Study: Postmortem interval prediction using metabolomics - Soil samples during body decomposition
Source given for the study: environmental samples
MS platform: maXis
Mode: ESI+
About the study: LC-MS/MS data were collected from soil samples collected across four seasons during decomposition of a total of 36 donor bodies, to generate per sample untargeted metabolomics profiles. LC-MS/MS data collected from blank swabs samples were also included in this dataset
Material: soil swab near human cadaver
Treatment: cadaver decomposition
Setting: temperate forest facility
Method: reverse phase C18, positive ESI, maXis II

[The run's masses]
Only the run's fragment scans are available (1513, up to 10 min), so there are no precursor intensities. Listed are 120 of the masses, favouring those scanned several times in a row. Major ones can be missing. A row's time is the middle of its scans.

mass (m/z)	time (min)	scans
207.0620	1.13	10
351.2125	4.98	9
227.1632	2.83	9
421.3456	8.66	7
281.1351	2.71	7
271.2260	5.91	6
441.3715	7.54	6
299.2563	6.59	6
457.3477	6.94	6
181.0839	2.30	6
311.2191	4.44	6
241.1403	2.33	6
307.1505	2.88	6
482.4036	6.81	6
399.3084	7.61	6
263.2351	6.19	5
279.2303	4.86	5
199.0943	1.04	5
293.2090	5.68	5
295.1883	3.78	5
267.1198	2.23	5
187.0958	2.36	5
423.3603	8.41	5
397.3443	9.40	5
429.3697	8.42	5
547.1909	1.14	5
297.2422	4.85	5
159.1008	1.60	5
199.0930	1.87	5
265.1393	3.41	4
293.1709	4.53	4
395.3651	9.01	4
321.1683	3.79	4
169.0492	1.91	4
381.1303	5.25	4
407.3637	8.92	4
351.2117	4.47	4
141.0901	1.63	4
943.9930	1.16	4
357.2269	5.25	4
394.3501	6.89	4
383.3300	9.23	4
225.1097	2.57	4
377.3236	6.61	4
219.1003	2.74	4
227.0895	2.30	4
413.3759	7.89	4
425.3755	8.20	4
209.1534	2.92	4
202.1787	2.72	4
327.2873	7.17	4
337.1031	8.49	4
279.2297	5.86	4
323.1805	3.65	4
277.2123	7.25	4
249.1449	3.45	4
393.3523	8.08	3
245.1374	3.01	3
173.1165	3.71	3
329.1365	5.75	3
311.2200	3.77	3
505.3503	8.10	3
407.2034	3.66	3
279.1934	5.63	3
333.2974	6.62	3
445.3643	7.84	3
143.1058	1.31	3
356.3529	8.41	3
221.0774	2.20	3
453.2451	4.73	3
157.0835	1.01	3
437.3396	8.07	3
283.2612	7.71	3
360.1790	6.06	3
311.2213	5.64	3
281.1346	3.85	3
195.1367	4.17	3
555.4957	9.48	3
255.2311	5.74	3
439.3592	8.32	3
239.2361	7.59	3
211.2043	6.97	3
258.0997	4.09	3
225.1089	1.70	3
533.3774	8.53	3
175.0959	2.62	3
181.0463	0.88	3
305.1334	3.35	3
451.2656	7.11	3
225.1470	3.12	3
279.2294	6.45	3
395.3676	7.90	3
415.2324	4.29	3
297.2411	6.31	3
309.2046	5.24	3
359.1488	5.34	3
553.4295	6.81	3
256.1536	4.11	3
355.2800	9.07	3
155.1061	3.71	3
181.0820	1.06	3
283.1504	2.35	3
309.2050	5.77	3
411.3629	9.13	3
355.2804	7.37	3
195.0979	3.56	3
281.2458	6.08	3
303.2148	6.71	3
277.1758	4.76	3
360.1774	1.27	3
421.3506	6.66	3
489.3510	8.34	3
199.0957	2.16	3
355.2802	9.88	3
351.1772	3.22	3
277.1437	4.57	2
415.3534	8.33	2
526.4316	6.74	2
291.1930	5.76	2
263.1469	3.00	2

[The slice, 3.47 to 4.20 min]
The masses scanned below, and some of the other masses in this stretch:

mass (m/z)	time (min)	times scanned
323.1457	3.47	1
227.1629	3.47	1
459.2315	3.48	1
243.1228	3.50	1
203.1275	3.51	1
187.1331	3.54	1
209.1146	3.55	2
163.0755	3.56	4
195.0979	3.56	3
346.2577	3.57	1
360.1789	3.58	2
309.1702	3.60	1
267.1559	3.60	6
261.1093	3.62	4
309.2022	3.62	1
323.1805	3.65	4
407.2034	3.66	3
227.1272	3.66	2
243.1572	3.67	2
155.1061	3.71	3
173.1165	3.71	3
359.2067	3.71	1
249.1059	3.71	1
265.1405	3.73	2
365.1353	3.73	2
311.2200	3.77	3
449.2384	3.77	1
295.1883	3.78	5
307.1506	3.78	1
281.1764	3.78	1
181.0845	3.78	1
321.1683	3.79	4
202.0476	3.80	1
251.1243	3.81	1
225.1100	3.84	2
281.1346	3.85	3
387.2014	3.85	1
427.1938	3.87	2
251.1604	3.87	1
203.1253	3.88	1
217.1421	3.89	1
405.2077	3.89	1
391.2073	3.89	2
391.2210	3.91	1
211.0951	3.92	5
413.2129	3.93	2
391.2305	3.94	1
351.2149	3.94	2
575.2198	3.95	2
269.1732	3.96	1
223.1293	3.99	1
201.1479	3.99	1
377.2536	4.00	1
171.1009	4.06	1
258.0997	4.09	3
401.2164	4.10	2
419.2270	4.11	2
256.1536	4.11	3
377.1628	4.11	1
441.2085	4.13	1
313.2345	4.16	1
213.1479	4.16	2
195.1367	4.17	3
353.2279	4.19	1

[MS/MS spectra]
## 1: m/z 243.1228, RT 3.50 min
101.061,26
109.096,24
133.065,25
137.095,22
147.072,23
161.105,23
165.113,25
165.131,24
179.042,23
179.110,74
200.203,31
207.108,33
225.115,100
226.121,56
Ion formula probably C12H19O5+. This scan alone may not settle the call. Much of the strong signal is not assigned to this ion.

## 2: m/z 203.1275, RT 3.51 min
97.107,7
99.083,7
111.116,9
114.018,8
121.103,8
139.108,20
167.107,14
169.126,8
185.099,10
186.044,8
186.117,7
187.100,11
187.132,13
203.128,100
Ion C10H19O4+, likely [M+H]+ of C10H18O4; structure open.

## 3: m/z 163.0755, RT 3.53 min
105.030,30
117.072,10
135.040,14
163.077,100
The ion is C10H11O2+. This scan alone may not settle the call.

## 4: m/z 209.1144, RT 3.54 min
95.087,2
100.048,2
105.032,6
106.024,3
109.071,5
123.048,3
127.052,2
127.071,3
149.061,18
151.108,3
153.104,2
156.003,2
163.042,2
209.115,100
Ion formula probably C12H17O3+. This scan alone may not settle the call.

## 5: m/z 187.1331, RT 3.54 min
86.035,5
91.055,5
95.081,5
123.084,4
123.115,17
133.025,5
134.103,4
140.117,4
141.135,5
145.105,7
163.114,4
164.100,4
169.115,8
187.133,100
Ion C10H19O3+, likely [M+H]+ of C10H18O3; structure open.

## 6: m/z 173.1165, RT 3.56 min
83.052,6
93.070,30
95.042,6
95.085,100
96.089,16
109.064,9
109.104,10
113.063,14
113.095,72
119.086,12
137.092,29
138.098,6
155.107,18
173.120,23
Ion C9H17O3+, likely [M+H]+ of C9H16O3; structure open. This scan alone may not settle the call. Confidence 0.77.
Assigned peaks:
  93.070 C7H9+
  95.085 C7H11+ (loss of C2H6O3)
  109.064 C7H9O+
  113.095 C7H13O+ (loss of C2H4O2)
  119.086 C9H11+ (loss of 3 H2O)
  155.107 C9H15O2+ (loss of H2O)

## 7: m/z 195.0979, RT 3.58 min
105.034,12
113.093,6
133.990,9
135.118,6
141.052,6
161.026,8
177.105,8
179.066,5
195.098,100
Ion formula probably C9H16NaO3+. Another ion of the same compound would help confirm this.

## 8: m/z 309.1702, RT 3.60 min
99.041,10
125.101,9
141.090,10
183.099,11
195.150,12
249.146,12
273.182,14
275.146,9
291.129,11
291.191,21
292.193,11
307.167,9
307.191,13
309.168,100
Ion formula probably C17H25O5+. The call may need more than this one scan.

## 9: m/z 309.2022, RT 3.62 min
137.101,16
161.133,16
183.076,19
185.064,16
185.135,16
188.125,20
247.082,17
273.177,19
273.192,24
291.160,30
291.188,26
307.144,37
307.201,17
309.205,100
No confident formula. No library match.

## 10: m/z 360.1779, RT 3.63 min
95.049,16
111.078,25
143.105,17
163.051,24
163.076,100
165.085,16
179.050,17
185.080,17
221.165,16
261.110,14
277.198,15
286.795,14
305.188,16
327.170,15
Ion formula probably C20H26NO5+. This scan alone may not settle the call. Confidence 0.74.
Assigned peaks:
  95.049 C6H7O+
  111.078 C7H11O+
  163.076 C10H11O2+ (loss of C10H15NO3)
  179.050 C13H7O+
  185.080 C9H13O4+ (loss of C11H13NO)
  261.110 C15H17O4+ (loss of C5H9NO)
Candidates for C20H22O5 [M+NH4]+, with the chance of each:
  Di(propylene glycol) dibenzoate, CC(COCC(C)OC(=O)c1ccccc1)OC(=O)c1ccccc1, p=14%
  2-(2-benzoyloxypropoxy)propyl benzoate, CC(COC(=O)c1ccccc1)OCC(C)OC(=O)c1ccccc1, p=3%
  other, p=83%

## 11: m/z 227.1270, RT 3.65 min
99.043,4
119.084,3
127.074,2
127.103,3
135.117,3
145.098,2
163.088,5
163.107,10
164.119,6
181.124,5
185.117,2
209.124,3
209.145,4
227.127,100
Ion formula probably C12H19O4+.

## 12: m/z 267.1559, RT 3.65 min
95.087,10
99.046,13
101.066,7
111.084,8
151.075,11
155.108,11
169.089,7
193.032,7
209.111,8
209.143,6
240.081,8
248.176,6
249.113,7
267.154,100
Fragments with one fitting formula: 99.046 C5H7O2+, 95.087 C7H11+. Ranked ion formulas (unconfirmed): C15H23O4+ 0.19; C10H23N2O6+ 0.09. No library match.

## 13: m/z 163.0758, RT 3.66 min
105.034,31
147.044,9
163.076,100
Ion C10H11O2+, likely [M+H]+ of C10H10O2; structure open. Confidence 0.81.
Assigned peaks:
  105.034 C7H5O+ (loss of C3H6O)
  147.044 C9H7O2+ (loss of CH4)
  163.076 C10H11O2+ precursor
Candidates for C10H10O2 [M+H]+, with the chance of each:
  Allyl benzoate, C=CCOC(=O)c1ccccc1, p=13%
  Benzoylacetone, CC(=O)CC(=O)c1ccccc1, p=8%
  [6-(2-methoxyethenyl)cyclohexa-2,4-dien-1-ylidene]methanone, COC=CC1C=CC=CC1=C=O, p=3%
  other, p=76%

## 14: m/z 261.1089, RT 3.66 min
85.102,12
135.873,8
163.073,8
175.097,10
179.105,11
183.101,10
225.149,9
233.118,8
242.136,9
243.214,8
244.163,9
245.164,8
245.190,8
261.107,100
The ion is C13H18NaO4+. Another ion of the same compound would help confirm this.

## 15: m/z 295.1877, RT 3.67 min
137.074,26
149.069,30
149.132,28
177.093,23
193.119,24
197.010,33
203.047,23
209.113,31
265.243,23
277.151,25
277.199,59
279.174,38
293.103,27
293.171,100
Ion formula probably C17H27O4+. This scan alone may not settle the call. Much of the strong signal is not assigned to this ion.

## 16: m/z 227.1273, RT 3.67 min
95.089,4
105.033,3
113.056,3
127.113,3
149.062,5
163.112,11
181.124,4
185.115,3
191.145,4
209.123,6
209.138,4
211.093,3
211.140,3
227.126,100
Ion formula probably C12H19O4+.

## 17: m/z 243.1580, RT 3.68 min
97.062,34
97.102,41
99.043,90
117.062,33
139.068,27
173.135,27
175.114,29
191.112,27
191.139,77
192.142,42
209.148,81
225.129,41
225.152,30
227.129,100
Precursor loses C6H10O4 to 97.102. Fragments with one fitting formula: 97.102 C7H13+. No confident formula. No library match.

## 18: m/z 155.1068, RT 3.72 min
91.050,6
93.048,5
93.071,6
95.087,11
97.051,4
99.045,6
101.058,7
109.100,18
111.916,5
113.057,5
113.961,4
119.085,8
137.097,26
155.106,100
Ion C9H15O2+, likely [M+H]+ of C9H14O2; structure open. Confidence 0.94.
Assigned peaks:
  93.071 C7H9+ (loss of C2H6O2)
  95.087 C7H11+ (loss of C2H4O2)
  99.045 C5H7O2+ (loss of C4H8)
  101.058 C5H9O2+ (loss of C4H6)
  109.100 C8H13+ (loss of CH2O2)
  119.085 C9H11+ (loss of 2 H2O)
  137.097 C9H13O+ (loss of H2O)
  155.106 C9H15O2+ precursor
Candidates for C9H14O2 [M+H]+, with the chance of each:
  Octahydrocoumarin, trans-(-)-, O=C1CCC2CCCCC2O1, p=33%
  5-pent-1-enyloxolan-2-one, CCCC=CC1CCC(=O)O1, p=18%
  5-(3-methylbut-1-enyl)oxolan-2-one, CC(C)C=CC1CCC(=O)O1, p=5%
  5-(2,2-dimethylcyclopropyl)oxolan-2-one, CC1(C)CC1C1CCC(=O)O1, p=3%
  other, p=41%

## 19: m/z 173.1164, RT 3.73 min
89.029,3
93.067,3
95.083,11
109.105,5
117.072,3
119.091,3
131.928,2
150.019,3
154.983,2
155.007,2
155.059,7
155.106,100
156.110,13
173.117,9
Ion C9H17O3+, likely [M+H]+ of C9H16O3; structure open. This scan alone may not settle the call. Confidence 0.93.
Assigned peaks:
  155.106 C9H15O2+ (loss of H2O)
  173.117 C9H17O3+ precursor
Candidates for C9H16O3 [M+H]+, with the chance of each:
  Hexacyclonate, O=C(O)CC1(CO)CCCCC1, p=22%
  6-(2-hydroxybutyl)oxan-2-one, CCC(O)CC1CCCC(=O)O1, p=8%
  FA 9:1+1O, O=CCCCCCCCC(=O)O, p=7%
  8-oxo-nonanoic acid, CC(=O)CCCCCCC(=O)O, p=6%
  other, p=57%

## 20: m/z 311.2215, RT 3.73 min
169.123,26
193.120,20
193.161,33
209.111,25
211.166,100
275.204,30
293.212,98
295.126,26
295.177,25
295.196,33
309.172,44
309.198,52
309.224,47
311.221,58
Ion formula probably C18H31O4+. This scan alone may not settle the call. Much of the strong signal is not assigned to this ion.

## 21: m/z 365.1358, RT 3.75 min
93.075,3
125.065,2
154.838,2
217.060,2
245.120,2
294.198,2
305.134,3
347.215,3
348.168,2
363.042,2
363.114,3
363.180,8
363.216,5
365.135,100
The ion is C20H22NaO5+. Another ion of the same compound would help confirm this.

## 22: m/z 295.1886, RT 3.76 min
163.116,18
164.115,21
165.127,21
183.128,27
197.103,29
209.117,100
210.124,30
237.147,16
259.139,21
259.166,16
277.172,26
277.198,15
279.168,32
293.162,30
Ion formula probably C17H27O4+. This scan alone may not settle the call. Much of the strong signal is not assigned to this ion.

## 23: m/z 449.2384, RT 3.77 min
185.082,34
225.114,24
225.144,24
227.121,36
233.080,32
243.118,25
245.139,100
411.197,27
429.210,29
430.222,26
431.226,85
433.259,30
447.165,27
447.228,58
Precursor loses H2O to 431.226. Ranked ion formulas (unconfirmed): C22H33N4O6+ 0.13. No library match.

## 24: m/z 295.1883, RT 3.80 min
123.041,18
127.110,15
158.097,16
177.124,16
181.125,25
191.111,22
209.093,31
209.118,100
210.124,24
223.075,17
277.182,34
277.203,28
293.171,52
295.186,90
No confident formula. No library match.

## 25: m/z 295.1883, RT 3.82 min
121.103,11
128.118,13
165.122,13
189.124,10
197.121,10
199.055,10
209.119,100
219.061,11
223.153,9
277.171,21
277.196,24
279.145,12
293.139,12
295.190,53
Ion formula probably C17H27O4+. This scan alone may not settle the call.

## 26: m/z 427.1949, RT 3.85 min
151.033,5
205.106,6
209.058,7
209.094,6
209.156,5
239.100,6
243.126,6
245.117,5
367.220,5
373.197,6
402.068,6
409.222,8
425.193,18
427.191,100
No confident formula. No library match.

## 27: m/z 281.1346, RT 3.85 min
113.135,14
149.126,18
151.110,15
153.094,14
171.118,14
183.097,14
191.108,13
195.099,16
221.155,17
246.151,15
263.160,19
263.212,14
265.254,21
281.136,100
Ion formula probably C13H22NaO5+. The call may need more than this one scan.

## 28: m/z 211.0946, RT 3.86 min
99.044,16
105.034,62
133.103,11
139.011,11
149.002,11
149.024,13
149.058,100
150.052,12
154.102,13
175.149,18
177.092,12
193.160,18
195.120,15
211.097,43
Ion formula probably C11H15O4+. This scan alone may not settle the call. Much of the strong signal is not assigned to this ion.

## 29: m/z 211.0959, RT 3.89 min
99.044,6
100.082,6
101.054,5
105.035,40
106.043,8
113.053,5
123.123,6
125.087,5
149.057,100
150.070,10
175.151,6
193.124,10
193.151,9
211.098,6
The ion is C11H15O4+. This scan alone may not settle the call. Much of the strong signal is not assigned to this ion.

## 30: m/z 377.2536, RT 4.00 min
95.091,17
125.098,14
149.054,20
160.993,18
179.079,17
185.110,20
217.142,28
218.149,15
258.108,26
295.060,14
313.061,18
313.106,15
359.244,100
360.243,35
Precursor loses H2O to 359.244. Fragments with one fitting formula: 125.098 C8H13O+. No confident formula. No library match.

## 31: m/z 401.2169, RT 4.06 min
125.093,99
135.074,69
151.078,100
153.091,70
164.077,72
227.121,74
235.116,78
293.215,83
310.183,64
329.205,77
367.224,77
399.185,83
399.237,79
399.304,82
Level 4: C22H27F2N4O+.
Assigned peaks:
  135.074 C5H9F2N2+
  151.078 C4H9F2N4+

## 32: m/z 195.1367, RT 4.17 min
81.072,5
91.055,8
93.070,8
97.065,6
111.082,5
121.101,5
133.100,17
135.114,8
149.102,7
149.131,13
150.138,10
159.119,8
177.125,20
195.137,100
The ion is C12H19O2+. Confidence 1.00.
Assigned peaks:
  91.055 C7H7+ (loss of C5H12O2)
  93.070 C7H9+ (loss of C5H10O2)
  97.065 C6H9O+ (loss of C6H10O)
  111.082 C7H11O+ (loss of C5H8O)
  121.101 C9H13+ (loss of C3H6O2)
  133.100 C10H13+ (loss of C2H6O2)
  149.131 C11H17+ (loss of CH2O2)
  159.119 C12H15+ (loss of 2 H2O)
  177.125 C12H17O+ (loss of H2O)
  195.137 C12H19O2+ precursor

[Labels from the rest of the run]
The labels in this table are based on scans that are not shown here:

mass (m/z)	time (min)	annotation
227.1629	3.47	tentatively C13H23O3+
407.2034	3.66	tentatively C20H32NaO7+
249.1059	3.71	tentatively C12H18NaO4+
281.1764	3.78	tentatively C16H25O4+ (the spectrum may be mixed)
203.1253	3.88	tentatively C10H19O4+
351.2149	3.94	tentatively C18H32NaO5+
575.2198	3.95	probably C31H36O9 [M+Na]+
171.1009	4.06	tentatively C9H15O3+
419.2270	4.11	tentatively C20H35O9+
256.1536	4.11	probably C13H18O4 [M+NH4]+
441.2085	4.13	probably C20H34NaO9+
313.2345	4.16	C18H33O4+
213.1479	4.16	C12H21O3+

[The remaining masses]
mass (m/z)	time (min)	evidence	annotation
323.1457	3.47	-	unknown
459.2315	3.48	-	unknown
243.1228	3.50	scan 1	tentatively C12H19O5+ (the spectrum may be mixed)
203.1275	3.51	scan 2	probably C10H18O4 [M+H]+
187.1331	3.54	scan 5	probably C10H18O3 [M+H]+
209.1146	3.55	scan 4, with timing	tentatively C12H17O3+, though it may just be [M+Na]+ of the molecule that gives 187.1331 (C10H18O3)
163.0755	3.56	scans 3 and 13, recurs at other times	probably C10H10O2 [M+H]+ (perhaps background, or a peak's tail)
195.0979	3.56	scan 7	tentatively C9H16NaO3+
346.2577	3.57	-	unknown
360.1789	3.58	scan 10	tentatively C20H26NO5+
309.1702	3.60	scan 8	tentatively C17H25O5+
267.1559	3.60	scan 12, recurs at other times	unknown (perhaps background, or a peak's tail)
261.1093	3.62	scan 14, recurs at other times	probably C13H18NaO4+ (perhaps background, or a peak's tail)
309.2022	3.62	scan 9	unknown
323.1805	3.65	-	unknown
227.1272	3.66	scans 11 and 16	tentatively C12H19O4+
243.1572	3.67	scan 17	unknown
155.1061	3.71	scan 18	probably C9H14O2 [M+H]+
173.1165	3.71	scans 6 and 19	probably C9H16O3 [M+H]+
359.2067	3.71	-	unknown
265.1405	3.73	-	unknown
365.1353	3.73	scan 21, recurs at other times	probably C20H22NaO5+ (perhaps background, or a peak's tail)
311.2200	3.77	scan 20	tentatively C18H31O4+ (the spectrum may be mixed)
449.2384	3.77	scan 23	unknown
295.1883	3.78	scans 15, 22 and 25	tentatively C17H27O4+ (the spectrum may be mixed)
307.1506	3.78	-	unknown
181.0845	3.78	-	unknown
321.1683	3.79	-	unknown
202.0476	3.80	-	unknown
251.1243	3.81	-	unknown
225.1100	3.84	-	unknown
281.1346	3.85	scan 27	tentatively C13H22NaO5+
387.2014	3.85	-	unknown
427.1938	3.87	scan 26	unknown
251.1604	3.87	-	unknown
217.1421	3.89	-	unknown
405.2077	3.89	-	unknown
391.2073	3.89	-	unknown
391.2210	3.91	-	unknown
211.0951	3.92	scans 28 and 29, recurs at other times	tentatively C11H15O4+ (the spectrum may be mixed) (perhaps background, or a peak's tail)
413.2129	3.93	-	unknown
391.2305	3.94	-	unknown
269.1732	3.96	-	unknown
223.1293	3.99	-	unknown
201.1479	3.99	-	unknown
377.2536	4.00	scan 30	unknown
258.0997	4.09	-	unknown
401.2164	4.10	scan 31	C22H27F2N4O+
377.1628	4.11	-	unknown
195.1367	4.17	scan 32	C12H19O2+
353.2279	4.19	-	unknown